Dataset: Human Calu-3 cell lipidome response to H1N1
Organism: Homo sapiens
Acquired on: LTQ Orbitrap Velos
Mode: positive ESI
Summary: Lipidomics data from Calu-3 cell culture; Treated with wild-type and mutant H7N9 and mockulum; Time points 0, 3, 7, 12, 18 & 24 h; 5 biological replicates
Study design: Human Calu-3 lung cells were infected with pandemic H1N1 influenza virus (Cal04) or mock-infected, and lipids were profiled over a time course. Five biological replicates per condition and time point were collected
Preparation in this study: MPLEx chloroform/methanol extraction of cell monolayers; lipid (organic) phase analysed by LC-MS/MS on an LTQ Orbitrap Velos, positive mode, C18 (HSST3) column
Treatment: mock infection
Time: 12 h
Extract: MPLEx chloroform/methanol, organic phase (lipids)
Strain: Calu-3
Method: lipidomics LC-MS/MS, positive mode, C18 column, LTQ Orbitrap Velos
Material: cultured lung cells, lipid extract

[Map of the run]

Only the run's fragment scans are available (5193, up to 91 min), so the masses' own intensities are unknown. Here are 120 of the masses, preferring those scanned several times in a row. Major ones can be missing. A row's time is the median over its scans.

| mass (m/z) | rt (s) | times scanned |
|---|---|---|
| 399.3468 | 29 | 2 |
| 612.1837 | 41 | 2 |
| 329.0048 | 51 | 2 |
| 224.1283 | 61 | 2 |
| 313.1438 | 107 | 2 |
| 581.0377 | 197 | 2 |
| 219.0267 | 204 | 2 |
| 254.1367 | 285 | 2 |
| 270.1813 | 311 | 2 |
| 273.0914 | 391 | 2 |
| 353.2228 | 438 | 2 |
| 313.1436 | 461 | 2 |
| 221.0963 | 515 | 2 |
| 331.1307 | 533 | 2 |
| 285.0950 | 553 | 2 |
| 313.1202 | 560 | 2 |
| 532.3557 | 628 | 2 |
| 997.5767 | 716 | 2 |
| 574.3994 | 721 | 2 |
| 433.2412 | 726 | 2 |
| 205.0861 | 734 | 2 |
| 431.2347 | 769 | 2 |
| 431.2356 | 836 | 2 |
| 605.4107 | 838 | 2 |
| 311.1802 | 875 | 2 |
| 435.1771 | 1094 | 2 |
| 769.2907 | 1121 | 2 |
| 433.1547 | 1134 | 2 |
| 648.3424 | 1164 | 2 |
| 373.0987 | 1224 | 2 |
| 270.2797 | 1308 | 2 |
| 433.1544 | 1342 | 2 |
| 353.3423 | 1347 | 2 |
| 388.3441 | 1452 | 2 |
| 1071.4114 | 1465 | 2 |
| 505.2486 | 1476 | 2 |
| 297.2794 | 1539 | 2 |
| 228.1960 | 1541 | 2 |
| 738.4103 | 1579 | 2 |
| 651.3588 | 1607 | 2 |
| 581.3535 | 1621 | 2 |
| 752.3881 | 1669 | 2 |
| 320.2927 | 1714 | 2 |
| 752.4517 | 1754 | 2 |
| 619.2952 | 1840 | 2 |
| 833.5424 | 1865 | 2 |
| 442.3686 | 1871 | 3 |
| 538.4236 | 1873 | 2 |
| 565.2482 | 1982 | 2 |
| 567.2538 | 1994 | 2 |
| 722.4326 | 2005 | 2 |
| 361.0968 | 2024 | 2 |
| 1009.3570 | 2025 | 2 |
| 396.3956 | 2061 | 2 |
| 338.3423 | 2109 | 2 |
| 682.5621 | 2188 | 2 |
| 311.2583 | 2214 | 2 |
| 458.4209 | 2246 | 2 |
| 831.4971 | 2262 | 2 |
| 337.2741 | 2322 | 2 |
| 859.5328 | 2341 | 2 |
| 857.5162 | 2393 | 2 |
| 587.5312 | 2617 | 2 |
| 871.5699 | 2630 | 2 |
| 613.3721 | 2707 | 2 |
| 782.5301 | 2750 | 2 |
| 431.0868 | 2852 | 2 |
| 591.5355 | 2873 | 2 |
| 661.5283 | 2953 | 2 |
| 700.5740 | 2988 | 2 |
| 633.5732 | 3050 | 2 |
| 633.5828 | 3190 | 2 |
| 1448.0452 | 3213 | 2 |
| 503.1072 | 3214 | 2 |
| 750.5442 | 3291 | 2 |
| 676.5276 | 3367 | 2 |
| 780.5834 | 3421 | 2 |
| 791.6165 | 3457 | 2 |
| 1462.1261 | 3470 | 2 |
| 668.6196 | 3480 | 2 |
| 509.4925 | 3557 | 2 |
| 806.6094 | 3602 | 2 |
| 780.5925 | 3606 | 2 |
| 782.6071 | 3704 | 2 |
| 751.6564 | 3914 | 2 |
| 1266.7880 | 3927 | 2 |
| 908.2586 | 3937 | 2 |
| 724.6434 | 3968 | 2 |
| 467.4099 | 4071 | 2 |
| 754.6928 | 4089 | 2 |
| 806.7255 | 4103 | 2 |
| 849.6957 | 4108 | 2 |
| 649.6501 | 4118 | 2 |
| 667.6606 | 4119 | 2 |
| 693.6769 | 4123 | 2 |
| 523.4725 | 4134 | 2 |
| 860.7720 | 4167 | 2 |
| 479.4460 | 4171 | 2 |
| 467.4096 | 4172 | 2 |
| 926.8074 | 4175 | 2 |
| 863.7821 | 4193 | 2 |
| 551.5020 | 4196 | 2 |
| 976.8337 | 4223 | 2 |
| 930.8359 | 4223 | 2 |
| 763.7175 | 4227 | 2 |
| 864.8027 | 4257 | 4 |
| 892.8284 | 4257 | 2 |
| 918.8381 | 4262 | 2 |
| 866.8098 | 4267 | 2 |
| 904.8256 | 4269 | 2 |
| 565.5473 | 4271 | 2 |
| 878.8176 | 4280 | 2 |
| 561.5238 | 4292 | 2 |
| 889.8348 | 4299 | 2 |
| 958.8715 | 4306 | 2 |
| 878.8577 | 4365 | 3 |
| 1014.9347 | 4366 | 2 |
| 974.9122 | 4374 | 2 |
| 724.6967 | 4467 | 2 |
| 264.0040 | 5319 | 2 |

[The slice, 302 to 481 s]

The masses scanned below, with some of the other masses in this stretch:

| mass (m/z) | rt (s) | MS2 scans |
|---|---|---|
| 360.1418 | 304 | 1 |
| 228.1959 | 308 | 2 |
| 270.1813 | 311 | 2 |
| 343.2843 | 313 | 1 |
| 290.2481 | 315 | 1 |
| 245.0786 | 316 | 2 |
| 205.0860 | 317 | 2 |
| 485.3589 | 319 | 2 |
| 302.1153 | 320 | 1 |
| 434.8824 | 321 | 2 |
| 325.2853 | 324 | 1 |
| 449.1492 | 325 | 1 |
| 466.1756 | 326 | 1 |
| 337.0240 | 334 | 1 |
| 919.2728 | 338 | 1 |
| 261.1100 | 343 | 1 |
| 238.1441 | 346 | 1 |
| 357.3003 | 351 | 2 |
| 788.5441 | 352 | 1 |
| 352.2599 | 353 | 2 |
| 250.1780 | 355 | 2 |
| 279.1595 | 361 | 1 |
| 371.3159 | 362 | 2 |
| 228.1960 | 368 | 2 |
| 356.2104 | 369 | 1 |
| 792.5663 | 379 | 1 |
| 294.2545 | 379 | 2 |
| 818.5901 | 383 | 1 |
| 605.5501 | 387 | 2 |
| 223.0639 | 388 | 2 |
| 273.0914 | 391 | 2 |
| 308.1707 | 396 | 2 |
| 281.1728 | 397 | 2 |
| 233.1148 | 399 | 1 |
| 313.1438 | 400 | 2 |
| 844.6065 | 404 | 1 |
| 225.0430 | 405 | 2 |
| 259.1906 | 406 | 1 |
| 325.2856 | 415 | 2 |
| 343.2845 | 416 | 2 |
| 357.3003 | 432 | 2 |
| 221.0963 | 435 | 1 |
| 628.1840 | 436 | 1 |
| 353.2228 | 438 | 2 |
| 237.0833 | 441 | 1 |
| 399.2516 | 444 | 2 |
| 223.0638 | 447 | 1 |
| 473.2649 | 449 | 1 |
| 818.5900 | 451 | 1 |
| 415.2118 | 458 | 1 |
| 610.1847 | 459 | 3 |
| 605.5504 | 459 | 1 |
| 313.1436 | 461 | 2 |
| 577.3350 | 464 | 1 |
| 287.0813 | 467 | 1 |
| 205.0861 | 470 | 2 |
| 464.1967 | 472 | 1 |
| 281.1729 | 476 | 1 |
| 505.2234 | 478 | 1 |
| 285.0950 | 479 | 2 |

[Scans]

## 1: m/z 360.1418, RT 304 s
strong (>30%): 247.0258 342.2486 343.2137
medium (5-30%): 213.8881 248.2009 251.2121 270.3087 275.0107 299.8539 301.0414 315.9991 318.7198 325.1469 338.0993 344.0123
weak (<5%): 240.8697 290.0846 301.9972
Best ion formula, uncertain: C17H23NNaO6+. A better scan would help confirm this. Some main peaks are unassigned, so the spectrum may be mixed.

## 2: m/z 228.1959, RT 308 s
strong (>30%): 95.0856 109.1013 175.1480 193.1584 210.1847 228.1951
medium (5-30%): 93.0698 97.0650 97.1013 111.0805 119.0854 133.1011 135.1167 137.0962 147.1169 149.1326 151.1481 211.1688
The ion is C13H26NO2+. Likely class: Fatty Acyls.
Fragment ions: 93.0698: C7H9+ | 95.0856: C7H11+ | 97.0650: C6H9O+ | 97.1013: C7H13+ | 109.1013: C8H13+ | 111.0805: C7H11O+ | 119.0854: C9H11+ | 133.1011: C10H13+ | 135.1167: C10H15+ | 147.1169: C11H15+ | 149.1326: C11H17+ | 151.1481: C11H19+ | 175.1480: C13H19+ | 193.1584: C13H21O+ | 210.1847: C13H24NO+ | 211.1688: C13H23O2+ | 228.1951: C13H26NO2+ precursor

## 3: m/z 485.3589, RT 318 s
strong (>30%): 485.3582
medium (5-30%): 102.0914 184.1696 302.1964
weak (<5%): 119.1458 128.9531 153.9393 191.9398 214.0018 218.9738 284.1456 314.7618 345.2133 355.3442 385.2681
Ion C26H49N2O6+, likely [M+H]+ of C26H48N2O6; structure open. Likely class: Piperidines.
Fragment ions: 102.0914: C5H12NO+ | 184.1696: C11H22NO+ | 302.1964: C15H28NO5+ | 385.2681: C20H37N2O5+ | 485.3582: C26H49N2O6+ precursor
Ranked candidates for C26H48N2O6 [M+H]+: CC1(C)CC(OC(=O)CCC(=O)OC2CC(C)(C)N(CCO)C(C)(C)C2)CC(C)(C)N1CCO 0.49 | CCON1C(C)(C)CC(OC(=O)CCC(=O)OC2CC(C)(C)N(OCC)C(C)(C)C2)CC1(C)C 0.05 | none of these 0.46

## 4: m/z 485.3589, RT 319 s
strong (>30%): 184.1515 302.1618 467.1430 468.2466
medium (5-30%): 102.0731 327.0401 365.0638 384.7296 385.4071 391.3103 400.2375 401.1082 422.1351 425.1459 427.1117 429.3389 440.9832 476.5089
The ion is C26H49N2O6+. A better scan would help confirm this. Some main peaks are unassigned, so the spectrum may be mixed.

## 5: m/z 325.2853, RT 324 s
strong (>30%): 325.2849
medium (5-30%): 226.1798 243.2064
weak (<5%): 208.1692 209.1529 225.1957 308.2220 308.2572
The ion is C19H37N2O2+.
Fragment ions: 208.1692: C13H22NO+ | 209.1529: C13H21O2+ | 225.1957: C13H25N2O+ | 226.1798: C13H24NO2+ | 243.2064: C13H27N2O2+ | 308.2572: C19H34NO2+ | 325.2849: C19H37N2O2+ precursor

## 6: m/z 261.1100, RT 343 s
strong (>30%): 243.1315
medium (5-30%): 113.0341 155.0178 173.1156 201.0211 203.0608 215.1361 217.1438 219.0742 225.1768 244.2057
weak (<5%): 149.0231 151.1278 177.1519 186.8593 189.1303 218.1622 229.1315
Best ion formula, uncertain: C13H18NaO4+. Another ion of the same compound would help confirm this. Some main peaks are unassigned, so the spectrum may be mixed.

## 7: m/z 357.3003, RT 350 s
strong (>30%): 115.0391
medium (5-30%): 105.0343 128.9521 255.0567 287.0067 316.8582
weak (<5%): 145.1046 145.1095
Ion C21H41O4+, likely [M+H]+ of C21H40O4; structure open. Likely class: Fatty Acyls.
Fragment ions: 105.0343: C7H5O+ | 115.0391: C5H7O3+

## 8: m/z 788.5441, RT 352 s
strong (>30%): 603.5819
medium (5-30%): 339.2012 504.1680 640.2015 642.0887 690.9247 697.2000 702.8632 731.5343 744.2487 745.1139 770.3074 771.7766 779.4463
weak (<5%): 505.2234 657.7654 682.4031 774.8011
Best ion formula, uncertain: C42H79NO10P+. A better scan would help confirm this.

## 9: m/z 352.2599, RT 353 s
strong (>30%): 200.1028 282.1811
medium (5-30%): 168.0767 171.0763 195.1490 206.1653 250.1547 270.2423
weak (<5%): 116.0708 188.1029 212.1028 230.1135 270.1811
Best ion formula, uncertain: C19H34N3O3+.
Fragment ions: 116.0708: C5H10NO2+ | 168.0767: C7H10N3O2+ | 171.0763: C7H11N2O3+ | 195.1490: C11H19N2O+ | 200.1028: C8H14N3O3+ | 206.1653: C12H20N3+ | 250.1547: C13H20N3O2+ | 270.1811: C13H24N3O3+ | 270.2423: C16H32NO2+ | 282.1811: C14H24N3O3+

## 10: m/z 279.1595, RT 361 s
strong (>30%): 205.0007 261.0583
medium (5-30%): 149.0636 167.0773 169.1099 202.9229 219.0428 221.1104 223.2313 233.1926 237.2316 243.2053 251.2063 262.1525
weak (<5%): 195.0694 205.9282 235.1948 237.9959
The ion is C16H23O4+. A better scan would help confirm this. Some main peaks are unassigned, so the spectrum may be mixed.

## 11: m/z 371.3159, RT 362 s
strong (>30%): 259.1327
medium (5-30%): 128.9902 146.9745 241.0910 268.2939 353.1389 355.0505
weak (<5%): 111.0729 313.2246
The ion is C22H43O4+. A better scan would help confirm this. Some main peaks are unassigned, so the spectrum may be mixed.

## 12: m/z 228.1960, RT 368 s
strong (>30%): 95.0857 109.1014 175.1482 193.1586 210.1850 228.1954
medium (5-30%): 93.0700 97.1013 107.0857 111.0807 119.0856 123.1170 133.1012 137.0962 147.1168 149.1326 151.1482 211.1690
The ion is C13H26NO2+.
Fragment ions: 93.0700: C7H9+ | 95.0857: C7H11+ | 97.1013: C7H13+ | 107.0857: C8H11+ | 109.1014: C8H13+ | 111.0807: C7H11O+ | 119.0856: C9H11+ | 123.1170: C9H15+ | 133.1012: C10H13+ | 147.1168: C11H15+ | 149.1326: C11H17+ | 151.1482: C11H19+ | 175.1482: C13H19+ | 193.1586: C13H21O+ | 210.1850: C13H24NO+ | 211.1690: C13H23O2+ | 228.1954: C13H26NO2+ precursor

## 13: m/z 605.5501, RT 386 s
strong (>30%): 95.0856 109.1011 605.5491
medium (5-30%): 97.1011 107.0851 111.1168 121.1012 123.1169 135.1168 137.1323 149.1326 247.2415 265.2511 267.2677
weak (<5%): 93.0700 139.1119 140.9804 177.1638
Ion C39H73O4+, likely [M+H-H2O]+ of C39H74O5; structure open.
Fragment ions: 93.0700: C7H9+ | 95.0856: C7H11+ | 97.1011: C7H13+ | 107.0851: C8H11+ | 109.1011: C8H13+ | 111.1168: C8H15+ | 121.1012: C9H13+ | 123.1169: C9H15+ | 135.1168: C10H15+ | 137.1323: C10H17+ | 139.1119: C9H15O+ | 149.1326: C11H17+ | 177.1638: C13H21+ | 247.2415: C18H31+ | 267.2677: C18H35O+ | 605.5491: C39H73O4+ precursor

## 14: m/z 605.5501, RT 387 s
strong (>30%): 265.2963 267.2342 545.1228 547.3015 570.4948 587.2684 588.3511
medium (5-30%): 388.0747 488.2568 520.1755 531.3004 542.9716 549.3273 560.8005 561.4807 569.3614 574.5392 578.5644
The ion is C39H73O4+. A better scan would help confirm this.

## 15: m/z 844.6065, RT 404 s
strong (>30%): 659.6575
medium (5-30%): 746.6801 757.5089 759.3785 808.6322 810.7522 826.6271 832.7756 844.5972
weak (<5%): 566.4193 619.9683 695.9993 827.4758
A weak lead: PS 40:2, C46H86NO10P, [M+H]+. A better scan would help confirm this.
Fragment ions: 566.4193: C29H61NO7P+ | 844.5972: C46H87NO10P+ precursor

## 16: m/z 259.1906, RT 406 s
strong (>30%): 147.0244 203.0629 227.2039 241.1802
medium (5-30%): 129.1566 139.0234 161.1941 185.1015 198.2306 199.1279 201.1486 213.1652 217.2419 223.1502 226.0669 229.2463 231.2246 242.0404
Best ion formula, uncertain: C14H27O4+.

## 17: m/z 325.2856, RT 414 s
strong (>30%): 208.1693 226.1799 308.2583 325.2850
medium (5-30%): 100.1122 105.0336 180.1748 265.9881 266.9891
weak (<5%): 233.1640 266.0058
The ion is C19H37N2O2+.
Fragment ions: 100.1122: C6H14N+ | 105.0336: C7H5O+ | 180.1748: C12H22N+ | 208.1693: C13H22NO+ | 226.1799: C13H24NO2+ | 308.2583: C19H34NO2+ | 325.2850: C19H37N2O2+ precursor

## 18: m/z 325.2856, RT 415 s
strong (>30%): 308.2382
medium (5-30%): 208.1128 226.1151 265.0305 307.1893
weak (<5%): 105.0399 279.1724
The ion is C19H37N2O2+. A better scan would help confirm this. Some main peaks are unassigned, so the spectrum may be mixed.

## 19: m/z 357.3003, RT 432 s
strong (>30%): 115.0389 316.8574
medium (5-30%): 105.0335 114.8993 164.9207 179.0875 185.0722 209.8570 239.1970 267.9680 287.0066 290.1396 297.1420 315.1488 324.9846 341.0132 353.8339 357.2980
Ion C21H41O4+, likely [M+H]+ of C21H40O4; structure open.
Fragment ions: 105.0335: C7H5O+ | 115.0389: C5H7O3+ | 357.2980: C21H41O4+ precursor

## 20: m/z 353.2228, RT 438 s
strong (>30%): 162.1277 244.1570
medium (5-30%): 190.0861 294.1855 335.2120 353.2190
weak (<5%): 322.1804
The ion is C22H29N2O2+. Likely class: Oxazinanes.
Fragment ions: 162.1277: C11H16N+ | 190.0861: C11H12NO2+ | 244.1570: C15H20N2O+• | 294.1855: C20H24NO+ | 335.2120: C22H27N2O+ | 353.2190: C22H29N2O2+ precursor

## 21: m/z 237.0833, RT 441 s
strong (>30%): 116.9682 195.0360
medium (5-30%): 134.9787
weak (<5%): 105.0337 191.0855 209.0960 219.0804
Likely inorganic or metal-containing ion. A better scan would help confirm this.

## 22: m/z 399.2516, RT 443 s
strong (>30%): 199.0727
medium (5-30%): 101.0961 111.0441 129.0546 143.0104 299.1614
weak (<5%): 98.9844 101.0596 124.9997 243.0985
[M+H]+ of C18H39O7P. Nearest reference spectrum Tri(butoxyethyl)phosphate, CCCCOCCOP(=O)(OCCOCCCC)OCCOCCCC; the fit is partial, so an isomer is as likely.
Fragment ions: 98.9844: H4O4P+ | 101.0961: C6H13O+ | 124.9997: C2H6O4P+ | 143.0104: C2H8O5P+ | 199.0727: C6H16O5P+ | 243.0985: C8H20O6P+ | 299.1614: C12H28O6P+

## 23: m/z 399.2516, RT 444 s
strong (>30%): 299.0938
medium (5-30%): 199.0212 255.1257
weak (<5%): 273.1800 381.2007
The ion is C18H40O7P+. A better scan would help confirm this. Some main peaks are unassigned, so the spectrum may be mixed.

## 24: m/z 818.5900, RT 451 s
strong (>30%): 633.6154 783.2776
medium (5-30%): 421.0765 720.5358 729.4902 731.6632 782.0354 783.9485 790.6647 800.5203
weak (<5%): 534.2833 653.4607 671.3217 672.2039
Best ion formula, uncertain: C44H85NO10P+. A better scan would help confirm this. Some main peaks are unassigned, so the spectrum may be mixed.

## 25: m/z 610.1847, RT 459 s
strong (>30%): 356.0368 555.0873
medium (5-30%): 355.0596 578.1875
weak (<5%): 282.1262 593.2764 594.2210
Likely siloxane background ion. A better scan would help confirm this.

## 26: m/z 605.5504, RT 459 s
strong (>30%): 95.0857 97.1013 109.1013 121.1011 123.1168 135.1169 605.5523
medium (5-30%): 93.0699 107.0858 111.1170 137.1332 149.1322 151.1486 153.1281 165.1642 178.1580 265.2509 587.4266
Ion C39H73O4+, likely [M+H-H2O]+ of C39H74O5; structure open. Likely class: Glycerolipids.
Fragment ions: 93.0699: C7H9+ | 95.0857: C7H11+ | 97.1013: C7H13+ | 107.0858: C8H11+ | 109.1013: C8H13+ | 111.1170: C8H15+ | 121.1011: C9H13+ | 123.1168: C9H15+ | 135.1169: C10H15+ | 137.1332: C10H17+ | 149.1322: C11H17+ | 151.1486: C11H19+ | 153.1281: C10H17O+ | 165.1642: C12H21+ | 605.5523: C39H73O4+ precursor

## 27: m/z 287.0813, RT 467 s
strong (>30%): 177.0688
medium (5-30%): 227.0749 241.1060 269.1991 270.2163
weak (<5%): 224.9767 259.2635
Formula candidates: C10H15N4O4S+ 0.10.

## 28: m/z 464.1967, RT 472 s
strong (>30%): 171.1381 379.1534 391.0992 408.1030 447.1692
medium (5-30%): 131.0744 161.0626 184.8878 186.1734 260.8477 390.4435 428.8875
Mass differences fit NH3 to 447.1692. By mass alone: 171.1381 C10H19O2+.

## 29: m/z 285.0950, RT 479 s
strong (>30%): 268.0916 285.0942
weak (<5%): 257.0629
Formula candidates: C11H18NaO7+ 0.50.

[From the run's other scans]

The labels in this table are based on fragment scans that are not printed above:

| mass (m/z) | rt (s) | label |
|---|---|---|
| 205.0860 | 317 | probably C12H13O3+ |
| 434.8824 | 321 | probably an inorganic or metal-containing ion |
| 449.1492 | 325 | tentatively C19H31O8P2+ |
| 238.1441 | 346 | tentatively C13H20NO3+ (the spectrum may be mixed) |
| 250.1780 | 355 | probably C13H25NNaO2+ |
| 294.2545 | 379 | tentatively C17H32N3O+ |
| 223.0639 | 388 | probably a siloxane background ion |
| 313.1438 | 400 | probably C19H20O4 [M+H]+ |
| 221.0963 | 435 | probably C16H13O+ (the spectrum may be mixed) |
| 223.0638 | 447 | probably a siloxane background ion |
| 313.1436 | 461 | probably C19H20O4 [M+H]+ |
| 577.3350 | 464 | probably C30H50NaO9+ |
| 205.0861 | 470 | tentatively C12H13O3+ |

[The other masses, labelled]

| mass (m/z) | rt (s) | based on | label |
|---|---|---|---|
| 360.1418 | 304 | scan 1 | tentatively C17H23NNaO6+ (the spectrum may be mixed) |
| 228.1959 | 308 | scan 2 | C13H26NO2+ |
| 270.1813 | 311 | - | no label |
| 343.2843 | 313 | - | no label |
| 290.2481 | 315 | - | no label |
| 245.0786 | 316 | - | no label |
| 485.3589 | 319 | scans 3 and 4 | probably C26H48N2O6 [M+H]+ |
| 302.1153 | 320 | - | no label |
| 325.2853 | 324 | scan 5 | C19H37N2O2+ |
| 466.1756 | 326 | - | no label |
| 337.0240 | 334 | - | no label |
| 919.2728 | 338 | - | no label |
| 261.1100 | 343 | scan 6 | tentatively C13H18NaO4+ (the spectrum may be mixed) |
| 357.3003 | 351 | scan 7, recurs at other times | probably C21H40O4 [M+H]+ (perhaps background, or a peak's tail) |
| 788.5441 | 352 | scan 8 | tentatively C42H79NO10P+ |
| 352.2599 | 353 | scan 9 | tentatively C19H34N3O3+ |
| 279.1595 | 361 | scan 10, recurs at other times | probably C16H23O4+ (the spectrum may be mixed) (perhaps background, or a peak's tail) |
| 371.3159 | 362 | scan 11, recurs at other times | probably C22H43O4+ (the spectrum may be mixed) (perhaps background, or a peak's tail) |
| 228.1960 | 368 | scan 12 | C13H26NO2+ |
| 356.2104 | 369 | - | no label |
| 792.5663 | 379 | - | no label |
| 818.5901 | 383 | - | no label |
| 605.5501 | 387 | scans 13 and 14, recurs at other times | probably C39H74O5 [M+H-H2O]+ (perhaps background, or a peak's tail) |
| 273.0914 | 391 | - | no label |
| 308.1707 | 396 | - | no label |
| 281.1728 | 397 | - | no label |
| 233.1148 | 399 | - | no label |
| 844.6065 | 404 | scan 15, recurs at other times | tentatively PS 40:2, C46H86NO10P [M+H]+ (perhaps background, or a peak's tail) |
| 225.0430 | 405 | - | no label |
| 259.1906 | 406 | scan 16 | tentatively C14H27O4+ |
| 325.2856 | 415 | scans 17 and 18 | C19H37N2O2+ |
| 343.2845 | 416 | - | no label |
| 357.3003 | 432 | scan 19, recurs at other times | probably C21H40O4 [M+H]+ (perhaps background, or a peak's tail) |
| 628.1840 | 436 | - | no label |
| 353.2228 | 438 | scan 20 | C22H29N2O2+ |
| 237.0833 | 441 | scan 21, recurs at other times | probably an inorganic or metal-containing ion (perhaps background, or a peak's tail) |
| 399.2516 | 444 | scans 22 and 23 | tentatively Tri(butoxyethyl)phosphate or an isomer, C18H39O7P [M+H]+, usually a lab contaminant |
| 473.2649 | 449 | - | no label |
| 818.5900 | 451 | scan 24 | tentatively C44H85NO10P+ (the spectrum may be mixed) |
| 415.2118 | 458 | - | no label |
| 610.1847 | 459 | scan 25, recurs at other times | probably a siloxane background ion (perhaps background, or a peak's tail) |
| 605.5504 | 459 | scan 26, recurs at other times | probably C39H74O5 [M+H-H2O]+ (perhaps background, or a peak's tail) |
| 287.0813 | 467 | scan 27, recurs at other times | no label (perhaps background, or a peak's tail) |
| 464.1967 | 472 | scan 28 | no label |
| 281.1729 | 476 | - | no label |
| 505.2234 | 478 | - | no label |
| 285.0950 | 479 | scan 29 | no label |